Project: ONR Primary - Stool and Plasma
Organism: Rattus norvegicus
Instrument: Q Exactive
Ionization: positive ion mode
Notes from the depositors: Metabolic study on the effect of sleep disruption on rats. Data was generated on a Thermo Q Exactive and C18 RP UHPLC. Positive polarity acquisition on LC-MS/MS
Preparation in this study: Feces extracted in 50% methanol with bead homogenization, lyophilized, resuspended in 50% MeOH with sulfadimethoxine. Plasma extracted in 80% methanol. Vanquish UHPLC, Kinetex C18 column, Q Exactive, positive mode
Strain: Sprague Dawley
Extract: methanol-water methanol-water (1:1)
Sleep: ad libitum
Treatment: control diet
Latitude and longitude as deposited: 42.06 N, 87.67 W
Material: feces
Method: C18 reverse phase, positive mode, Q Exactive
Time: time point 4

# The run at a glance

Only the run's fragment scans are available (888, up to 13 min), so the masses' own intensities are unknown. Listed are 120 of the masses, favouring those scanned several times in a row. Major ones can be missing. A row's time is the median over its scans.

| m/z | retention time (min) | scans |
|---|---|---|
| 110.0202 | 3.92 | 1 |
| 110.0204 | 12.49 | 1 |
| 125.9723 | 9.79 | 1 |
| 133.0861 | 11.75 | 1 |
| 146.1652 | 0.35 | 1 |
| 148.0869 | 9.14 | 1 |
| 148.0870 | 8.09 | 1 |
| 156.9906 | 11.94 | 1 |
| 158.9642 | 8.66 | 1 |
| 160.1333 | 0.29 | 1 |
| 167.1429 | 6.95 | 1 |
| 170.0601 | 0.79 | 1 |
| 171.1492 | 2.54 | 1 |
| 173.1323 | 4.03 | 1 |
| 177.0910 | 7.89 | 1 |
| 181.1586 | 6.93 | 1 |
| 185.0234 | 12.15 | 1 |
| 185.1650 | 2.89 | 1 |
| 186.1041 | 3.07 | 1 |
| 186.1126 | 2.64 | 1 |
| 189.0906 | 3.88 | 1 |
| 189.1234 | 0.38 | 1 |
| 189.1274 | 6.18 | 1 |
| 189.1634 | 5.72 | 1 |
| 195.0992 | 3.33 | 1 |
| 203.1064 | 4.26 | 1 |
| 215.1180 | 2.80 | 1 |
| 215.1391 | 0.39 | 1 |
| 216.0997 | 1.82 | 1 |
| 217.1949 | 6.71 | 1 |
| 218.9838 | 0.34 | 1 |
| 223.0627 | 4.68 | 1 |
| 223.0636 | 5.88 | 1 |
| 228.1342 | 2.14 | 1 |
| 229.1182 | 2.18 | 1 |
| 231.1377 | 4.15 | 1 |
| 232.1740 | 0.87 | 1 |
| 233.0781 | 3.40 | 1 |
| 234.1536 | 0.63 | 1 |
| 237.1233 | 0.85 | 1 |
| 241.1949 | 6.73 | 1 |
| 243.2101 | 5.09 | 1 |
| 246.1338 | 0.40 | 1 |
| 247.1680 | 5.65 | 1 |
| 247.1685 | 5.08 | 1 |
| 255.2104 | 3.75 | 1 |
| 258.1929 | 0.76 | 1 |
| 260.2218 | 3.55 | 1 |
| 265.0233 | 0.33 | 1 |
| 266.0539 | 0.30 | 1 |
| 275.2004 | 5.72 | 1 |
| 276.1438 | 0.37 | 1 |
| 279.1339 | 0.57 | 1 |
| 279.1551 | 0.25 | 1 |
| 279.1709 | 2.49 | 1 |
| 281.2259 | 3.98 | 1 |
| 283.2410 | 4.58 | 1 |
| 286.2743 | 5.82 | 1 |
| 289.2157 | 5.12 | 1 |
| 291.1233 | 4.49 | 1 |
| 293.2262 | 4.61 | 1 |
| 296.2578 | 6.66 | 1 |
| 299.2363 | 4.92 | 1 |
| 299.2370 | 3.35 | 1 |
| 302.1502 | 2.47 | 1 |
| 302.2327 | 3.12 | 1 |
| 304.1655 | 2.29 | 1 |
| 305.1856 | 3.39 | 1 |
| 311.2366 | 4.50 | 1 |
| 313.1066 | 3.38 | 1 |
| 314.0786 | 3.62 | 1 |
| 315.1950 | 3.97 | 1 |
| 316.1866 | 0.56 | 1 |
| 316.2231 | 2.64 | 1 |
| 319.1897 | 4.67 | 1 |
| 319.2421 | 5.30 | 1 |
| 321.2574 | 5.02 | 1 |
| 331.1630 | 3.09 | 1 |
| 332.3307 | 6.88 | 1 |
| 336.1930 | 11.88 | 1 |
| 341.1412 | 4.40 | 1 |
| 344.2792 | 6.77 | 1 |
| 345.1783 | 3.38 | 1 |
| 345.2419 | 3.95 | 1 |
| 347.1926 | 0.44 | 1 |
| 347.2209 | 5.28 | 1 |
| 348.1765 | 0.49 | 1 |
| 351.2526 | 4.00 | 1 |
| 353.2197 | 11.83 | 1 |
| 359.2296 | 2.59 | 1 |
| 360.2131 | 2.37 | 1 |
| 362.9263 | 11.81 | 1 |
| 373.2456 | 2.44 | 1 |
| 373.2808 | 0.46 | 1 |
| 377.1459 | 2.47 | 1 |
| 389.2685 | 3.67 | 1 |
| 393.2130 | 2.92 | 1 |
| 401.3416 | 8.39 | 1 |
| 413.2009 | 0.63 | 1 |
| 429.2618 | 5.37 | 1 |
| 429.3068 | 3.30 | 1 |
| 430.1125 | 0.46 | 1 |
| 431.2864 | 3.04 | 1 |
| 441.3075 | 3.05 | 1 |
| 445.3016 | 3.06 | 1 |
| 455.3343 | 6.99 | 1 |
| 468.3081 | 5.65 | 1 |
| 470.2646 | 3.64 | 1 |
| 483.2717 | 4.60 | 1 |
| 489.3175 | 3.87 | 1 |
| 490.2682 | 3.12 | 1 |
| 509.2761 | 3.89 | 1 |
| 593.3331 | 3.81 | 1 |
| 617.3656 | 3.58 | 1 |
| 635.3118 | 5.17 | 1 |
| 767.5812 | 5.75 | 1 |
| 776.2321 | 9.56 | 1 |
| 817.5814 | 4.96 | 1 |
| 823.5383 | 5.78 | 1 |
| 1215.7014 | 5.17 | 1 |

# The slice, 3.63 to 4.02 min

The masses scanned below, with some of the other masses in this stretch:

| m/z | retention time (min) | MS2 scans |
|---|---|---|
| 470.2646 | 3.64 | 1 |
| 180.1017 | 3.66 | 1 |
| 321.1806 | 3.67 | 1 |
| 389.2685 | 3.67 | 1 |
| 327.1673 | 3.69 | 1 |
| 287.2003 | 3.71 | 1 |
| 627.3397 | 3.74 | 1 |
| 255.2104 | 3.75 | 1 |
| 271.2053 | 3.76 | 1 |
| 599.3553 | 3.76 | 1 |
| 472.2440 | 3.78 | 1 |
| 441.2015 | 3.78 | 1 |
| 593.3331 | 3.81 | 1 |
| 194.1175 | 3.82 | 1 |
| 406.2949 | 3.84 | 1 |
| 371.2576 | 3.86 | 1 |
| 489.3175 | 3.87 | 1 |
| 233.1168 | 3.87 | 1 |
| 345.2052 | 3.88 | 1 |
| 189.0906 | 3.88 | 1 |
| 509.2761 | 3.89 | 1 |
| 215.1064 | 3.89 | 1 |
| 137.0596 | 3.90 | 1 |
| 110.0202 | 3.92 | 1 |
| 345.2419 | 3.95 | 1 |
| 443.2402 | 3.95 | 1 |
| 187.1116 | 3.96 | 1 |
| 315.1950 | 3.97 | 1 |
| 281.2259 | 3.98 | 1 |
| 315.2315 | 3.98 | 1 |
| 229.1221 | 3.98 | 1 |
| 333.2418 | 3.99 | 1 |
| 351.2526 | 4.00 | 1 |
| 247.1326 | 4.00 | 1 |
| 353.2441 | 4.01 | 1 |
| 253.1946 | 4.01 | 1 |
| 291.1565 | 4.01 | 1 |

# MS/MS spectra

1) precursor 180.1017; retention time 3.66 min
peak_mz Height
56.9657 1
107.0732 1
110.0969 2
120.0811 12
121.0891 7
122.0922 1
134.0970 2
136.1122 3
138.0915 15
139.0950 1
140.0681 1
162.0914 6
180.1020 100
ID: Composition C10H14NO2+; not identified further.
Assigned peaks:
110.0969: C7H12N+ (C3H2O2 lost)
120.0811: C8H10N+ (C2H4O2 lost)
121.0891: C8H11N+•
134.0970: C9H12N+ (CH2O2 lost)
136.1122: C9H14N+ (CO2 lost)
138.0915: C8H12NO+ (C2H2O lost)
162.0914: C10H12NO+ (H2O lost)
180.1020: C10H14NO2+ (precursor)

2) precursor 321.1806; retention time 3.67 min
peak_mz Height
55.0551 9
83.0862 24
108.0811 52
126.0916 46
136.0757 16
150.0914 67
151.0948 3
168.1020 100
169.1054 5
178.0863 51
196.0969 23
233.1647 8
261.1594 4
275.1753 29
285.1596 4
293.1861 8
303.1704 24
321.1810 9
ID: Ion C17H25N2O4+, likely [M+H]+ of C17H24N2O4; structure open.
Assigned peaks:
55.0551: C4H7+
83.0862: C6H11+
108.0811: C7H10N+
126.0916: C7H12NO+ (C10H13NO3 lost)
136.0757: C8H10NO+ (C9H15NO3 lost)
150.0914: C9H12NO+ (C8H13NO3 lost)
168.1020: C9H14NO2+ (C8H11NO2 lost)
178.0863: C10H12NO2+ (C7H13NO2 lost)
196.0969: C10H14NO3+ (C7H11NO lost)
233.1647: C14H21N2O+ (C3H4O3 lost)
261.1594: C15H21N2O2+ (C2H4O2 lost)
275.1753: C16H23N2O2+ (CH2O2 lost)
293.1861: C16H25N2O3+ (CO lost)
303.1704: C17H23N2O3+ (H2O lost)
321.1810: C17H25N2O4+ (precursor)

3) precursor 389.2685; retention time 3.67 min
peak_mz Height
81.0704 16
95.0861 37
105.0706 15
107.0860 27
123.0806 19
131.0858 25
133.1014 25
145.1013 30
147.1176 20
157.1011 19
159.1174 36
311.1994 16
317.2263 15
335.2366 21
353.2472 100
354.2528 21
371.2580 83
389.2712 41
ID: Ion C24H37O4+, likely [M+H-2H2O]+ of C24H40O6; structure open. Likely class: Steroids and steroid derivatives.
Assigned peaks:
81.0704: C6H9+
95.0861: C7H11+
105.0706: C8H9+
107.0860: C8H11+
123.0806: C8H11O+
131.0858: C10H11+
133.1014: C10H13+
145.1013: C11H13+
147.1176: C11H15+
157.1011: C12H13+
159.1174: C12H15+
317.2263: C24H29+
335.2366: C24H31O+ (3 H2O lost)
353.2472: C24H33O2+ (2 H2O lost)
371.2580: C24H35O3+ (H2O lost)
389.2712: C24H37O4+ (precursor)
Ranked candidates:
0.11 3beta,7alpha,12alpha-Trihydroxychol-5-en-24-oic Acid, CC(CCC(=O)O)C1CCC2C3C(O)C=C4CC(O)CCC4(C)C3CC(O)C12C as [M+H-H2O]+
0.05 CC(CCC(=O)O)C1CCC2C3C(O)C(O)C4CC(O)CCC4(C)C3CC(O)C12C as [M+H-2H2O]+
0.04 CC(CCC(=O)O)C1CCC2C3C(=O)C(O)C4CC(O)CCC4(C)C3CCC12C as [M+H-H2O]+
0.80 not listed

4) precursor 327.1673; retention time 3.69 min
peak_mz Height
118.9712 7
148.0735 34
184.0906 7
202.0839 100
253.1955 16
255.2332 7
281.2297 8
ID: Best ion formula, uncertain: C17H24N2NaO3+.
Assigned peaks:
148.0735: C7H11NNaO+ (C10H13NO2 lost)
202.0839: C10H13NNaO2+ (C7H11NO lost)

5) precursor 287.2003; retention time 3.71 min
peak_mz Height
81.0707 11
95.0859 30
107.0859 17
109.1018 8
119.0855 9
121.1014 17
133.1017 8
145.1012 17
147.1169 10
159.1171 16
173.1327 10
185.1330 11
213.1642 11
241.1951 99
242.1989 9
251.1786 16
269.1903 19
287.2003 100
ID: Composition C19H27O2+; not identified further.
Assigned peaks:
81.0707: C6H9+
95.0859: C7H11+ (C12H16O2 lost)
107.0859: C8H11+ (C11H16O2 lost)
109.1018: C8H13+ (C11H14O2 lost)
119.0855: C9H11+ (C10H16O2 lost)
121.1014: C9H13+ (C10H14O2 lost)
133.1017: C10H13+ (C9H14O2 lost)
145.1012: C11H13+ (C8H14O2 lost)
147.1169: C11H15+ (C8H12O2 lost)
159.1171: C12H15+ (C7H12O2 lost)
173.1327: C13H17+ (C6H10O2 lost)
185.1330: C14H17+ (C5H10O2 lost)
213.1642: C16H21+ (C3H6O2 lost)
241.1951: C18H25+ (CH2O2 lost)
269.1903: C19H25O+ (H2O lost)
287.2003: C19H27O2+ (precursor)

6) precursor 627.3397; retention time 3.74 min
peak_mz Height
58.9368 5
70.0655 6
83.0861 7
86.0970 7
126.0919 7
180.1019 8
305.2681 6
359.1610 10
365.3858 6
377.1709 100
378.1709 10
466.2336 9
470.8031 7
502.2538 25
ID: Best ion formula, uncertain: C33H47N4O8+.
Assigned peaks:
70.0655: C4H8N+
83.0861: C6H11+
86.0970: C5H12N+
126.0919: C7H12NO+
180.1019: C10H14NO2+
359.1610: C19H23N2O5+
377.1709: C19H25N2O6+
378.1709: C23H24NO4+
466.2336: C26H32N3O5+ (C7H15NO3 lost)
502.2538: C26H36N3O7+ (C7H11NO lost)

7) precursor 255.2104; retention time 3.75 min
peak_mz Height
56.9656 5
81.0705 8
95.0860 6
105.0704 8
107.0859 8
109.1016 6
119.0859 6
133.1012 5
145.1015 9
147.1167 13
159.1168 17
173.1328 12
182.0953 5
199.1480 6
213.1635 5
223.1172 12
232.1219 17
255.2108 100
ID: Best ion formula, uncertain: C19H27+.
Assigned peaks:
81.0705: C6H9+ (C13H18 lost)
95.0860: C7H11+ (C12H16 lost)
105.0704: C8H9+ (C11H18 lost)
107.0859: C8H11+ (C11H16 lost)
109.1016: C8H13+ (C11H14 lost)
119.0859: C9H11+ (C10H16 lost)
133.1012: C10H13+ (C9H14 lost)
145.1015: C11H13+ (C8H14 lost)
147.1167: C11H15+ (C8H12 lost)
159.1168: C12H15+ (C7H12 lost)
173.1328: C13H17+ (C6H10 lost)
199.1480: C15H19+ (C4H8 lost)
213.1635: C16H21+ (C3H6 lost)
255.2108: C19H27+ (precursor)

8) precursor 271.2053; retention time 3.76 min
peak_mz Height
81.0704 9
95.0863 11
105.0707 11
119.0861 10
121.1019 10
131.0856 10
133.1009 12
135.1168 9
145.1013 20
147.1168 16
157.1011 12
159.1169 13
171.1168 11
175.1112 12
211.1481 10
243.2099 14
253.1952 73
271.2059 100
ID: Composition C19H27O+; not identified further. Likely class: Steroids and steroid derivatives.
Assigned peaks:
81.0704: C6H9+ (C13H18O lost)
95.0863: C7H11+ (C12H16O lost)
105.0707: C8H9+ (C11H18O lost)
119.0861: C9H11+ (C10H16O lost)
121.1019: C9H13+ (C10H14O lost)
131.0856: C10H11+ (C9H16O lost)
133.1009: C10H13+ (C9H14O lost)
135.1168: C10H15+ (C9H12O lost)
145.1013: C11H13+ (C8H14O lost)
147.1168: C11H15+ (C8H12O lost)
157.1011: C12H13+ (C7H14O lost)
159.1169: C12H15+ (C7H12O lost)
171.1168: C13H15+ (C6H12O lost)
175.1112: C12H15O+ (C7H12 lost)
211.1481: C16H19+ (C3H8O lost)
253.1952: C19H25+ (H2O lost)
271.2059: C19H27O+ (precursor)

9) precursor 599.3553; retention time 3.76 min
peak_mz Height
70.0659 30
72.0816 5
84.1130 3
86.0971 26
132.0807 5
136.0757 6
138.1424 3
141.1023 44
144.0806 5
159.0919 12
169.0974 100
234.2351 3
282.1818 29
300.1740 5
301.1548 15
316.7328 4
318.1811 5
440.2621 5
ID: [M+H]+ of C31H46N6O6; a weak lead is CCC(C)C(NC(=O)C(C)NC(=O)C1CCCN1C(=O)C(N)Cc1c[nH]c2ccccc12)C(=O)NC(CC(C)C)C(=O)O or something close to it.
Assigned peaks:
70.0659: C4H8N+
72.0816: C4H10N+
86.0971: C5H12N+
132.0807: C9H10N+
136.0757: C8H10NO+
141.1023: C7H13N2O+
144.0806: C10H10N+
159.0919: C10H11N2+
169.0974: C8H13N2O2+
282.1818: C14H24N3O3+
300.1740: C22H22N+
301.1548: C17H21N2O3+
318.1811: C17H24N3O3+

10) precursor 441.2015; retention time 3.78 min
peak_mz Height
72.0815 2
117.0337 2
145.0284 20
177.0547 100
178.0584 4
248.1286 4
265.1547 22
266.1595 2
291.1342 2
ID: Diferuloyl putrescine, C24H28N2O6, [M+H]+, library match (level 2). SMILES COc1cc(C=CC(=O)NCCCCNC(=O)C=Cc2ccc(O)c(OC)c2)ccc1O Regioisomers cannot be ruled out by MS2. Belongs to Phenols.
Assigned peaks:
117.0337: C8H5O+
145.0284: C9H5O2+
177.0547: C10H9O3+ feruloyl acylium
248.1286: C14H18NO3+ (C10H11NO3 lost)
265.1547: C14H21N2O3+ (C10H8O3 lost)
291.1342: C15H19N2O4+ (C9H10O2 lost)

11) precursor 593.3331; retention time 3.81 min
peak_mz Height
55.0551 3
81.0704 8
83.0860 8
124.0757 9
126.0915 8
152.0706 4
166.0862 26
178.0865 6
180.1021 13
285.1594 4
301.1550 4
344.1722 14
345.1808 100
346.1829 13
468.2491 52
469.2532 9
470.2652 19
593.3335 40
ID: Tentatively Urobilinogen, CCC1=C(C)C(Cc2[nH]c(Cc3[nH]c(CC4NC(=O)C(C)=C4CC)c(C)c3CCC(=O)O)c(CCC(=O)O)c2C)NC1=O (C33H44N4O6, [M+H]+). Likely class: Tetrapyrroles and derivatives.
Assigned peaks:
81.0704: C6H9+
83.0860: C6H11+
124.0757: C7H10NO+
126.0915: C7H12NO+
166.0862: C9H12NO2+
178.0865: C10H12NO2+
180.1021: C10H14NO2+
285.1594: C17H21N2O2+
301.1550: C17H21N2O3+
344.1722: C19H24N2O4+•
345.1808: C19H25N2O4+
468.2491: C26H34N3O5+ (C7H11NO lost)
470.2652: C26H36N3O5+ (C7H9NO lost)
593.3335: C33H45N4O6+ (precursor)
Ranked candidates for C33H44N4O6 [M+H]+:
0.54 Urobilinogen, CCC1=C(C)C(Cc2[nH]c(Cc3[nH]c(CC4NC(=O)C(C)=C4CC)c(C)c3CCC(=O)O)c(CCC(=O)O)c2C)NC1=O
0.46 not listed

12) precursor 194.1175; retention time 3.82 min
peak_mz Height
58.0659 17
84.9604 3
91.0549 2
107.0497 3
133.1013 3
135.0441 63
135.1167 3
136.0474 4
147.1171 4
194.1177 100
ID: Tentatively (4-carboxyphenyl)methyl-trimethylazanium, C[N+](C)(C)Cc1ccc(C(=O)O)cc1 (C11H16NO2, [M]+).
Assigned peaks:
58.0659: C3H8N+ (C8H8O2 lost)
107.0497: C7H7O+ (C4H9NO lost)
133.1013: C10H13+ (CH3NO2 lost)
135.0441: C8H7O2+ (C3H9N lost)
135.1167: C10H15+ (CHNO2 lost)
194.1177: C11H16NO2+ (precursor)
Ranked candidates for C11H16NO2 [M]+:
0.57 (4-carboxyphenyl)methyl-trimethylazanium, C[N+](C)(C)Cc1ccc(C(=O)O)cc1
0.06 (3-carboxyphenyl)methyl-trimethylazanium, C[N+](C)(C)Cc1cccc(C(=O)O)c1
0.37 not listed

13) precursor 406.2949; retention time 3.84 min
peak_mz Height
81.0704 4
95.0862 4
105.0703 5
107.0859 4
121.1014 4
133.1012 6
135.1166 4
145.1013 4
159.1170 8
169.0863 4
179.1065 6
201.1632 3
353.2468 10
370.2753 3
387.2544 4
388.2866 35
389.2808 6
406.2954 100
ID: Composition C24H40NO4+; not identified further. Likely class: Steroids and steroid derivatives.
Assigned peaks:
81.0704: C6H9+
95.0862: C7H11+
105.0703: C8H9+
107.0859: C8H11+
121.1014: C9H13+
133.1012: C10H13+
135.1166: C10H15+
145.1013: C11H13+
159.1170: C12H15+
169.0863: C9H13O3+
179.1065: C11H15O2+
201.1632: C15H21+
353.2468: C24H33O2+ (2 H2O + NH3 lost)
370.2753: C24H36NO2+ (2 H2O lost)
388.2866: C24H38NO3+ (H2O lost)
406.2954: C24H40NO4+ (precursor)

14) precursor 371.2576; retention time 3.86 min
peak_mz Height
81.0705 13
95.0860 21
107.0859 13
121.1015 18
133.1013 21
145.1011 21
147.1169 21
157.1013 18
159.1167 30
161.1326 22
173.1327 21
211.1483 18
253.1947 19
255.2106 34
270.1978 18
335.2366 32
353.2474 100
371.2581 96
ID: Composition C24H35O3+; not identified further.
Assigned peaks:
81.0705: C6H9+
95.0860: C7H11+
107.0859: C8H11+
121.1015: C9H13+
133.1013: C10H13+
145.1011: C11H13+
147.1169: C11H15+
157.1013: C12H13+
159.1167: C12H15+
161.1326: C12H17+
173.1327: C13H17+ (C11H18O3 lost)
211.1483: C16H19+ (C8H16O3 lost)
253.1947: C19H25+ (C5H10O3 lost)
255.2106: C19H27+ (C5H8O3 lost)
270.1978: C19H26O+•
335.2366: C24H31O+ (2 H2O lost)
353.2474: C24H33O2+ (H2O lost)
371.2581: C24H35O3+ (precursor)

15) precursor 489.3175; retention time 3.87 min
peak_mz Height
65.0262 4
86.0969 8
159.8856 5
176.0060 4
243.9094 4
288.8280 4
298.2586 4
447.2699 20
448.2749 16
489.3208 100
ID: Neutral losses: C3H6 to 447.2699. Low-mass fragments fit 86.0969 C5H12N+. Often a marker: 86.0969 (leucine or isoleucine immonium); isomers are possible.

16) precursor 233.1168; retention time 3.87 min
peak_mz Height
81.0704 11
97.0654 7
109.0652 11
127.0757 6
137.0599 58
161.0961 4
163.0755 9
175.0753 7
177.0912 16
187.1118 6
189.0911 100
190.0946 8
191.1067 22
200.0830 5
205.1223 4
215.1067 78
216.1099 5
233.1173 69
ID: Composition C14H17O3+; not identified further.
Assigned peaks:
81.0704: C6H9+ (C8H8O3 lost)
97.0654: C6H9O+ (C8H8O2 lost)
109.0652: C7H9O+ (C7H8O2 lost)
127.0757: C7H11O2+ (C7H6O lost)
137.0599: C8H9O2+ (C6H8O lost)
163.0755: C10H11O2+ (C4H6O lost)
175.0753: C11H11O2+ (C3H6O lost)
177.0912: C11H13O2+ (C3H4O lost)
187.1118: C13H15O+ (CH2O2 lost)
189.0911: C12H13O2+ (C2H4O lost)
191.1067: C12H15O2+ (C2H2O lost)
205.1223: C13H17O2+ (CO lost)
215.1067: C14H15O2+ (H2O lost)
233.1173: C14H17O3+ (precursor)

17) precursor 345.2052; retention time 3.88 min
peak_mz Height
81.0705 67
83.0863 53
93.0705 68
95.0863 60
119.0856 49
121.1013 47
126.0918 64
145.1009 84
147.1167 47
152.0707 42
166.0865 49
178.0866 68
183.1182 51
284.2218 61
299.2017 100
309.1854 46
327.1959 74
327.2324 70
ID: Composition C21H29O4+; not identified further.
Assigned peaks:
81.0705: C6H9+
83.0863: C6H11+
93.0705: C7H9+
95.0863: C7H11+
119.0856: C9H11+
121.1013: C9H13+
145.1009: C11H13+
147.1167: C11H15+ (C10H14O4 lost)
299.2017: C20H27O2+ (CH2O2 lost)
309.1854: C21H25O2+ (2 H2O lost)
327.1959: C21H27O3+ (H2O lost)

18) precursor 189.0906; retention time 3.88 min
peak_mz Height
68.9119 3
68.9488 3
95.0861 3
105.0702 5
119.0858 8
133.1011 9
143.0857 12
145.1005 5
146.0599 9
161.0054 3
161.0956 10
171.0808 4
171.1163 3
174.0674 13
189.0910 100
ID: Composition C12H13O2+; not identified further.
Assigned peaks:
105.0702: C8H9+ (C4H4O2 lost)
119.0858: C9H11+ (C3H2O2 lost)
133.1011: C10H13+ (C2O2 lost)
143.0857: C11H11+ (CH2O2 lost)
145.1005: C11H13+ (CO2 lost)
161.0956: C11H13O+ (CO lost)
171.0808: C12H11O+ (H2O lost)
174.0674: C11H10O2+•
189.0910: C12H13O2+ (precursor)

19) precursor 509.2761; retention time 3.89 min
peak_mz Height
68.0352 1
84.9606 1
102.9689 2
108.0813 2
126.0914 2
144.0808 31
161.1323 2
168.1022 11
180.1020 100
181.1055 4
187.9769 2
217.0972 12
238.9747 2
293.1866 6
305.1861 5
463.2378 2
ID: Low-mass fragments fit 144.0808 C10H10N+. Candidate ion formulas, none certain: C28H37N4O5+, score 0.18.

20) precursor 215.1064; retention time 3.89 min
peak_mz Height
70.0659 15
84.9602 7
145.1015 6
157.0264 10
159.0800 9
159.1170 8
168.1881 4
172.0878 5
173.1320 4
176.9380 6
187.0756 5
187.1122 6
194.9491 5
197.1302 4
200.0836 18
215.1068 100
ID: Neutral losses: CO to 187.1122, C2H4 to 187.0756. Low-mass fragments fit 159.1170 C12H15+, 145.1015 C11H13+, 70.0659 C4H8N+. Often a marker: 70.0659 (proline immonium); isomers are possible.

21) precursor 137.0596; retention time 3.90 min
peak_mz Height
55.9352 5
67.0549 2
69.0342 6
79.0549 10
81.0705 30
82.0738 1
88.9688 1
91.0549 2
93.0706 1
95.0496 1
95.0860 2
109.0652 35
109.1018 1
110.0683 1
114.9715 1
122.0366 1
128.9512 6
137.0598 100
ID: Composition C8H9O2+; not identified further.
Assigned peaks:
67.0549: C5H7+ (C3H2O2 lost)
69.0342: C4H5O+ (C4H4O lost)
79.0549: C6H7+ (C2H2O2 lost)
81.0705: C6H9+ (C2O2 lost)
91.0549: C7H7+ (CH2O2 lost)
109.0652: C7H9O+ (CO lost)
137.0598: C8H9O2+ (precursor)

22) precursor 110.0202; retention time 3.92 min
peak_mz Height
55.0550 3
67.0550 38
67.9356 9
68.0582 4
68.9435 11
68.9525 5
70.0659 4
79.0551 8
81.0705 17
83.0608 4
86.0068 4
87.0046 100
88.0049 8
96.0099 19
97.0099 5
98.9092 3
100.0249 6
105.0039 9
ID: Likely inorganic or metal-containing ion. This scan alone may not settle the call.

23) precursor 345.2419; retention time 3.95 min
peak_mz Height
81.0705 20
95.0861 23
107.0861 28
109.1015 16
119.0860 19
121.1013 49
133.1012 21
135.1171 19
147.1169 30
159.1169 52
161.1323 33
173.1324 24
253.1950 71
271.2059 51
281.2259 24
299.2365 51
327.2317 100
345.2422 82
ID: Composition C22H33O3+; not identified further.
Assigned peaks:
81.0705: C6H9+
95.0861: C7H11+
107.0861: C8H11+
109.1015: C8H13+
119.0860: C9H11+
121.1013: C9H13+
133.1012: C10H13+
135.1171: C10H15+
147.1169: C11H15+ (C11H18O3 lost)
159.1169: C12H15+ (C10H18O3 lost)
161.1323: C12H17+ (C10H16O3 lost)
173.1324: C13H17+ (C9H16O3 lost)
253.1950: C19H25+ (C3H8O3 lost)
271.2059: C19H27O+ (C3H6O2 lost)
281.2259: C21H29+ (CH2O2 + H2O lost)
299.2365: C21H31O+ (CH2O2 lost)
327.2317: C22H31O2+ (H2O lost)
345.2422: C22H33O3+ (precursor)
Ranked candidates:
0.17 Dinorhyocholic acid, CC(C(=O)O)C1CCC2C3C(O)C(O)C4CC(O)CCC4(C)C3CCC12C as [M+H-2H2O]+
0.09 CC1C(=O)OC2CC3C4CCC5CC6OC6CC5(C)C4CCC3(C)C21 as [M+H]+
0.07 CC1C(=O)OC2CC3C4CCC5CC(O)C(O)CC5(C)C4CCC3(C)C21 as [M+H-H2O]+
0.04 CC(C(=O)O)C1CCC2C3CC(=O)C45CC4CCC5(C)C3CCC12C as [M+H]+
0.04 CC1C(=O)OC2CC3C4CCC5CC(=O)CCC5(C)C4CCC3(C)C21 as [M+H]+
0.59 not listed

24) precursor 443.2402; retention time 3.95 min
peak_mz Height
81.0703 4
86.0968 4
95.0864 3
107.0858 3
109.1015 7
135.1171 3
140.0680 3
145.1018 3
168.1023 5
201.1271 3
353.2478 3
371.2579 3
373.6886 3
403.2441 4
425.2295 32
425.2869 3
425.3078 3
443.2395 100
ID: Neutral losses: H2O to 425.2295. Low-mass fragments fit 145.1018 C11H13+, 135.1171 C10H15+, 109.1015 C8H13+, 107.0858 C8H11+, 95.0864 C7H11+, 86.0968 C5H12N+, 81.0703 C6H9+. Candidate ion formulas, none certain: C21H35N2O8+, score 0.18.

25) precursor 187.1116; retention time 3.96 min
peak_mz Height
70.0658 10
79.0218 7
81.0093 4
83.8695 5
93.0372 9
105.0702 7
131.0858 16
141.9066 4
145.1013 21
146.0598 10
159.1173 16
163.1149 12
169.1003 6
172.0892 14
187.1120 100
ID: Neutral losses: H2O to 169.1003, CO to 159.1173, C2H2O to 145.1013. Low-mass fragments fit 159.1173 C12H15+, 145.1013 C11H13+, 131.0858 C10H11+, 105.0702 C8H9+.

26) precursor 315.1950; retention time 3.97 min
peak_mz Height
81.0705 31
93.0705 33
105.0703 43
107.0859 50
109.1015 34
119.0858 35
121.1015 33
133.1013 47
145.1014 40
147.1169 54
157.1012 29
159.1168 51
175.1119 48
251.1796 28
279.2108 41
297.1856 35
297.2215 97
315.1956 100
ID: Composition C20H27O3+; not identified further.
Assigned peaks:
81.0705: C6H9+
93.0705: C7H9+
105.0703: C8H9+
107.0859: C8H11+
109.1015: C8H13+
119.0858: C9H11+ (C11H16O3 lost)
121.1015: C9H13+ (C11H14O3 lost)
133.1013: C10H13+ (C10H14O3 lost)
145.1014: C11H13+ (C9H14O3 lost)
147.1169: C11H15+ (C9H12O3 lost)
157.1012: C12H13+ (C8H14O3 lost)
159.1168: C12H15+ (C8H12O3 lost)
175.1119: C12H15O+ (C8H12O2 lost)
251.1796: C19H23+ (CH2O2 + H2O lost)
297.1856: C20H25O2+ (H2O lost)
315.1956: C20H27O3+ (precursor)

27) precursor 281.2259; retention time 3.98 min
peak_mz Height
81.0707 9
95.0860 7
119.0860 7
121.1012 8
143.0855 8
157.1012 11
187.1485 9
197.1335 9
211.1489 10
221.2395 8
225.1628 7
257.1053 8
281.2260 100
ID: Best ion formula, uncertain: C21H29+.
Assigned peaks:
81.0707: C6H9+
95.0860: C7H11+ (C14H18 lost)
119.0860: C9H11+ (C12H18 lost)
121.1012: C9H13+ (C12H16 lost)
143.0855: C11H11+ (C10H18 lost)
157.1012: C12H13+ (C9H16 lost)
187.1485: C14H19+ (C7H10 lost)
197.1335: C15H17+ (C6H12 lost)
211.1489: C16H19+ (C5H10 lost)
281.2260: C21H29+ (precursor)
Ranked candidates for C21H28 [M+H]+:
0.19 C=C(C)C1CCC23CC=CC4CCCC42C=CC(C)=C3C1
0.81 not listed

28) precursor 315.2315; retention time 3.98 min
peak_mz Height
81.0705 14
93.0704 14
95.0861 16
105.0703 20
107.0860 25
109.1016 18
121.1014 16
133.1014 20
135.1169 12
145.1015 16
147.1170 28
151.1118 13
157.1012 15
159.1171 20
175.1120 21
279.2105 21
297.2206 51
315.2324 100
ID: Composition C21H31O2+; not identified further. Likely class: Steroids and steroid derivatives.
Assigned peaks:
81.0705: C6H9+
93.0704: C7H9+
95.0861: C7H11+
105.0703: C8H9+
107.0860: C8H11+
109.1016: C8H13+
121.1014: C9H13+ (C12H18O2 lost)
133.1014: C10H13+ (C11H18O2 lost)
135.1169: C10H15+ (C11H16O2 lost)
145.1015: C11H13+ (C10H18O2 lost)
147.1170: C11H15+ (C10H16O2 lost)
151.1118: C10H15O+ (C11H16O lost)
157.1012: C12H13+ (C9H18O2 lost)
159.1171: C12H15+ (C9H16O2 lost)
175.1120: C12H15O+ (C9H16O lost)
279.2105: C21H27+ (2 H2O lost)
297.2206: C21H29O+ (H2O lost)
315.2324: C21H31O2+ (precursor)

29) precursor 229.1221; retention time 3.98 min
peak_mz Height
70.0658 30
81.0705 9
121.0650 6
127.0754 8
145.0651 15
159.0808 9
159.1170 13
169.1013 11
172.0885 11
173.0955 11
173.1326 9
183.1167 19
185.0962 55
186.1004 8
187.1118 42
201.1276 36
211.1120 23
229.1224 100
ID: Neutral losses: H2O to 211.1120, CO to 201.1276, C2H2O to 187.1118, CH2O2 to 183.1167. Low-mass fragments fit 173.1326 C13H17+, 169.1013 C13H13+, 159.1170 C12H15+, 121.0650 C8H9O+, 81.0705 C6H9+, 70.0658 C4H8N+. Often a marker: 70.0658 (proline immonium); isomers are possible.

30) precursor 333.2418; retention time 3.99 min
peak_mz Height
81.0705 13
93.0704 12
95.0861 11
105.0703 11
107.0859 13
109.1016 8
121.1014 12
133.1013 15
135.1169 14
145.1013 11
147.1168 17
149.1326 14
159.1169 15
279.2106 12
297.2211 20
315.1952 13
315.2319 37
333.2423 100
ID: Composition C21H33O3+; not identified further. Likely class: Steroids and steroid derivatives.
Assigned peaks:
81.0705: C6H9+
93.0704: C7H9+
95.0861: C7H11+
105.0703: C8H9+
107.0859: C8H11+
109.1016: C8H13+
121.1014: C9H13+
133.1013: C10H13+
135.1169: C10H15+ (C11H18O3 lost)
145.1013: C11H13+ (C10H20O3 lost)
147.1168: C11H15+ (C10H18O3 lost)
149.1326: C11H17+ (C10H16O3 lost)
159.1169: C12H15+ (C9H18O3 lost)
279.2106: C21H27+ (3 H2O lost)
297.2211: C21H29O+ (2 H2O lost)
315.2319: C21H31O2+ (H2O lost)
333.2423: C21H33O3+ (precursor)

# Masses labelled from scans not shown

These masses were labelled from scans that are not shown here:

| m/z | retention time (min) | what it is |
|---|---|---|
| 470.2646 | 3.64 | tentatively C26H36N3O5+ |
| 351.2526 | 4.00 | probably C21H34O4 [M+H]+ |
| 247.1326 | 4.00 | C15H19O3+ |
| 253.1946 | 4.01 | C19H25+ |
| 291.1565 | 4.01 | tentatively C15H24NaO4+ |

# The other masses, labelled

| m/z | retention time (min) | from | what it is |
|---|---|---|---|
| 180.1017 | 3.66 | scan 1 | C10H14NO2+ |
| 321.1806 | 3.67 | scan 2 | probably C17H24N2O4 [M+H]+ |
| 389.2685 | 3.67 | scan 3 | probably C24H40O6 [M+H-2H2O]+ |
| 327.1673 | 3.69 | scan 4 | tentatively C17H24N2NaO3+ |
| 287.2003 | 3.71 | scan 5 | C19H27O2+ |
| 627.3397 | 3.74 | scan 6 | tentatively C33H47N4O8+ |
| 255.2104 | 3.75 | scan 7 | tentatively C19H27+ |
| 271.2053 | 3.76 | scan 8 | C19H27O+ |
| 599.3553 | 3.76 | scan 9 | tentatively CCC(C)C(NC(=O)C(C)NC(=O)C1CCCN1C(=O)C(N)Cc1c[nH]c2ccccc12)C(=O)NC(CC(C)C)C(=O)O or an isomer, C31H46N6O6 [M+H]+ |
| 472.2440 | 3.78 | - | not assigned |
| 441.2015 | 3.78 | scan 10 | putatively Diferuloyl putrescine, C24H28N2O6 [M+H]+ |
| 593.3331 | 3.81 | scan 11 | tentatively Urobilinogen, C33H44N4O6 [M+H]+ |
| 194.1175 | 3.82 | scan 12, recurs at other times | tentatively (4-carboxyphenyl)methyl-trimethylazanium, C11H16NO2 [M]+, usually a lab contaminant (perhaps background, or a peak's tail) |
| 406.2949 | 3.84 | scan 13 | C24H40NO4+ |
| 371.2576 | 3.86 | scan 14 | C24H35O3+ |
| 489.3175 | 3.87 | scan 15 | not assigned |
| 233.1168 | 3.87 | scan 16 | C14H17O3+ |
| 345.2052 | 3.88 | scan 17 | C21H29O4+ |
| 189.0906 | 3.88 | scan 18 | C12H13O2+ |
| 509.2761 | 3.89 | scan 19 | not assigned |
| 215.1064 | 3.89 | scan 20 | not assigned |
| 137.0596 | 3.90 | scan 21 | C8H9O2+ |
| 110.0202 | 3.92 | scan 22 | probably an inorganic or metal-containing ion |
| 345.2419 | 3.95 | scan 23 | C22H33O3+ |
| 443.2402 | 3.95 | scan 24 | not assigned |
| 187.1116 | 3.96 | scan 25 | not assigned |
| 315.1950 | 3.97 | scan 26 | C20H27O3+ |
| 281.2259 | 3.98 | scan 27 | tentatively C21H29+ |
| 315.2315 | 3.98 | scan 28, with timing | probably [M+H-2H2O]+ of the molecule that gives 351.2526 (C21H34O4) |
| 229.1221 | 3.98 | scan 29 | not assigned |
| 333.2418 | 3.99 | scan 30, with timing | probably [M+H-H2O]+ of the molecule that gives 351.2526 (C21H34O4) |
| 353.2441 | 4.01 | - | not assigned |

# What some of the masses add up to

- At 4.00 min, 3 masses probably come from one molecule, C21H34O4: 351.2526 [M+H]+, 333.2418 [M+H-H2O]+ and 315.2315 [M+H-2H2O]+.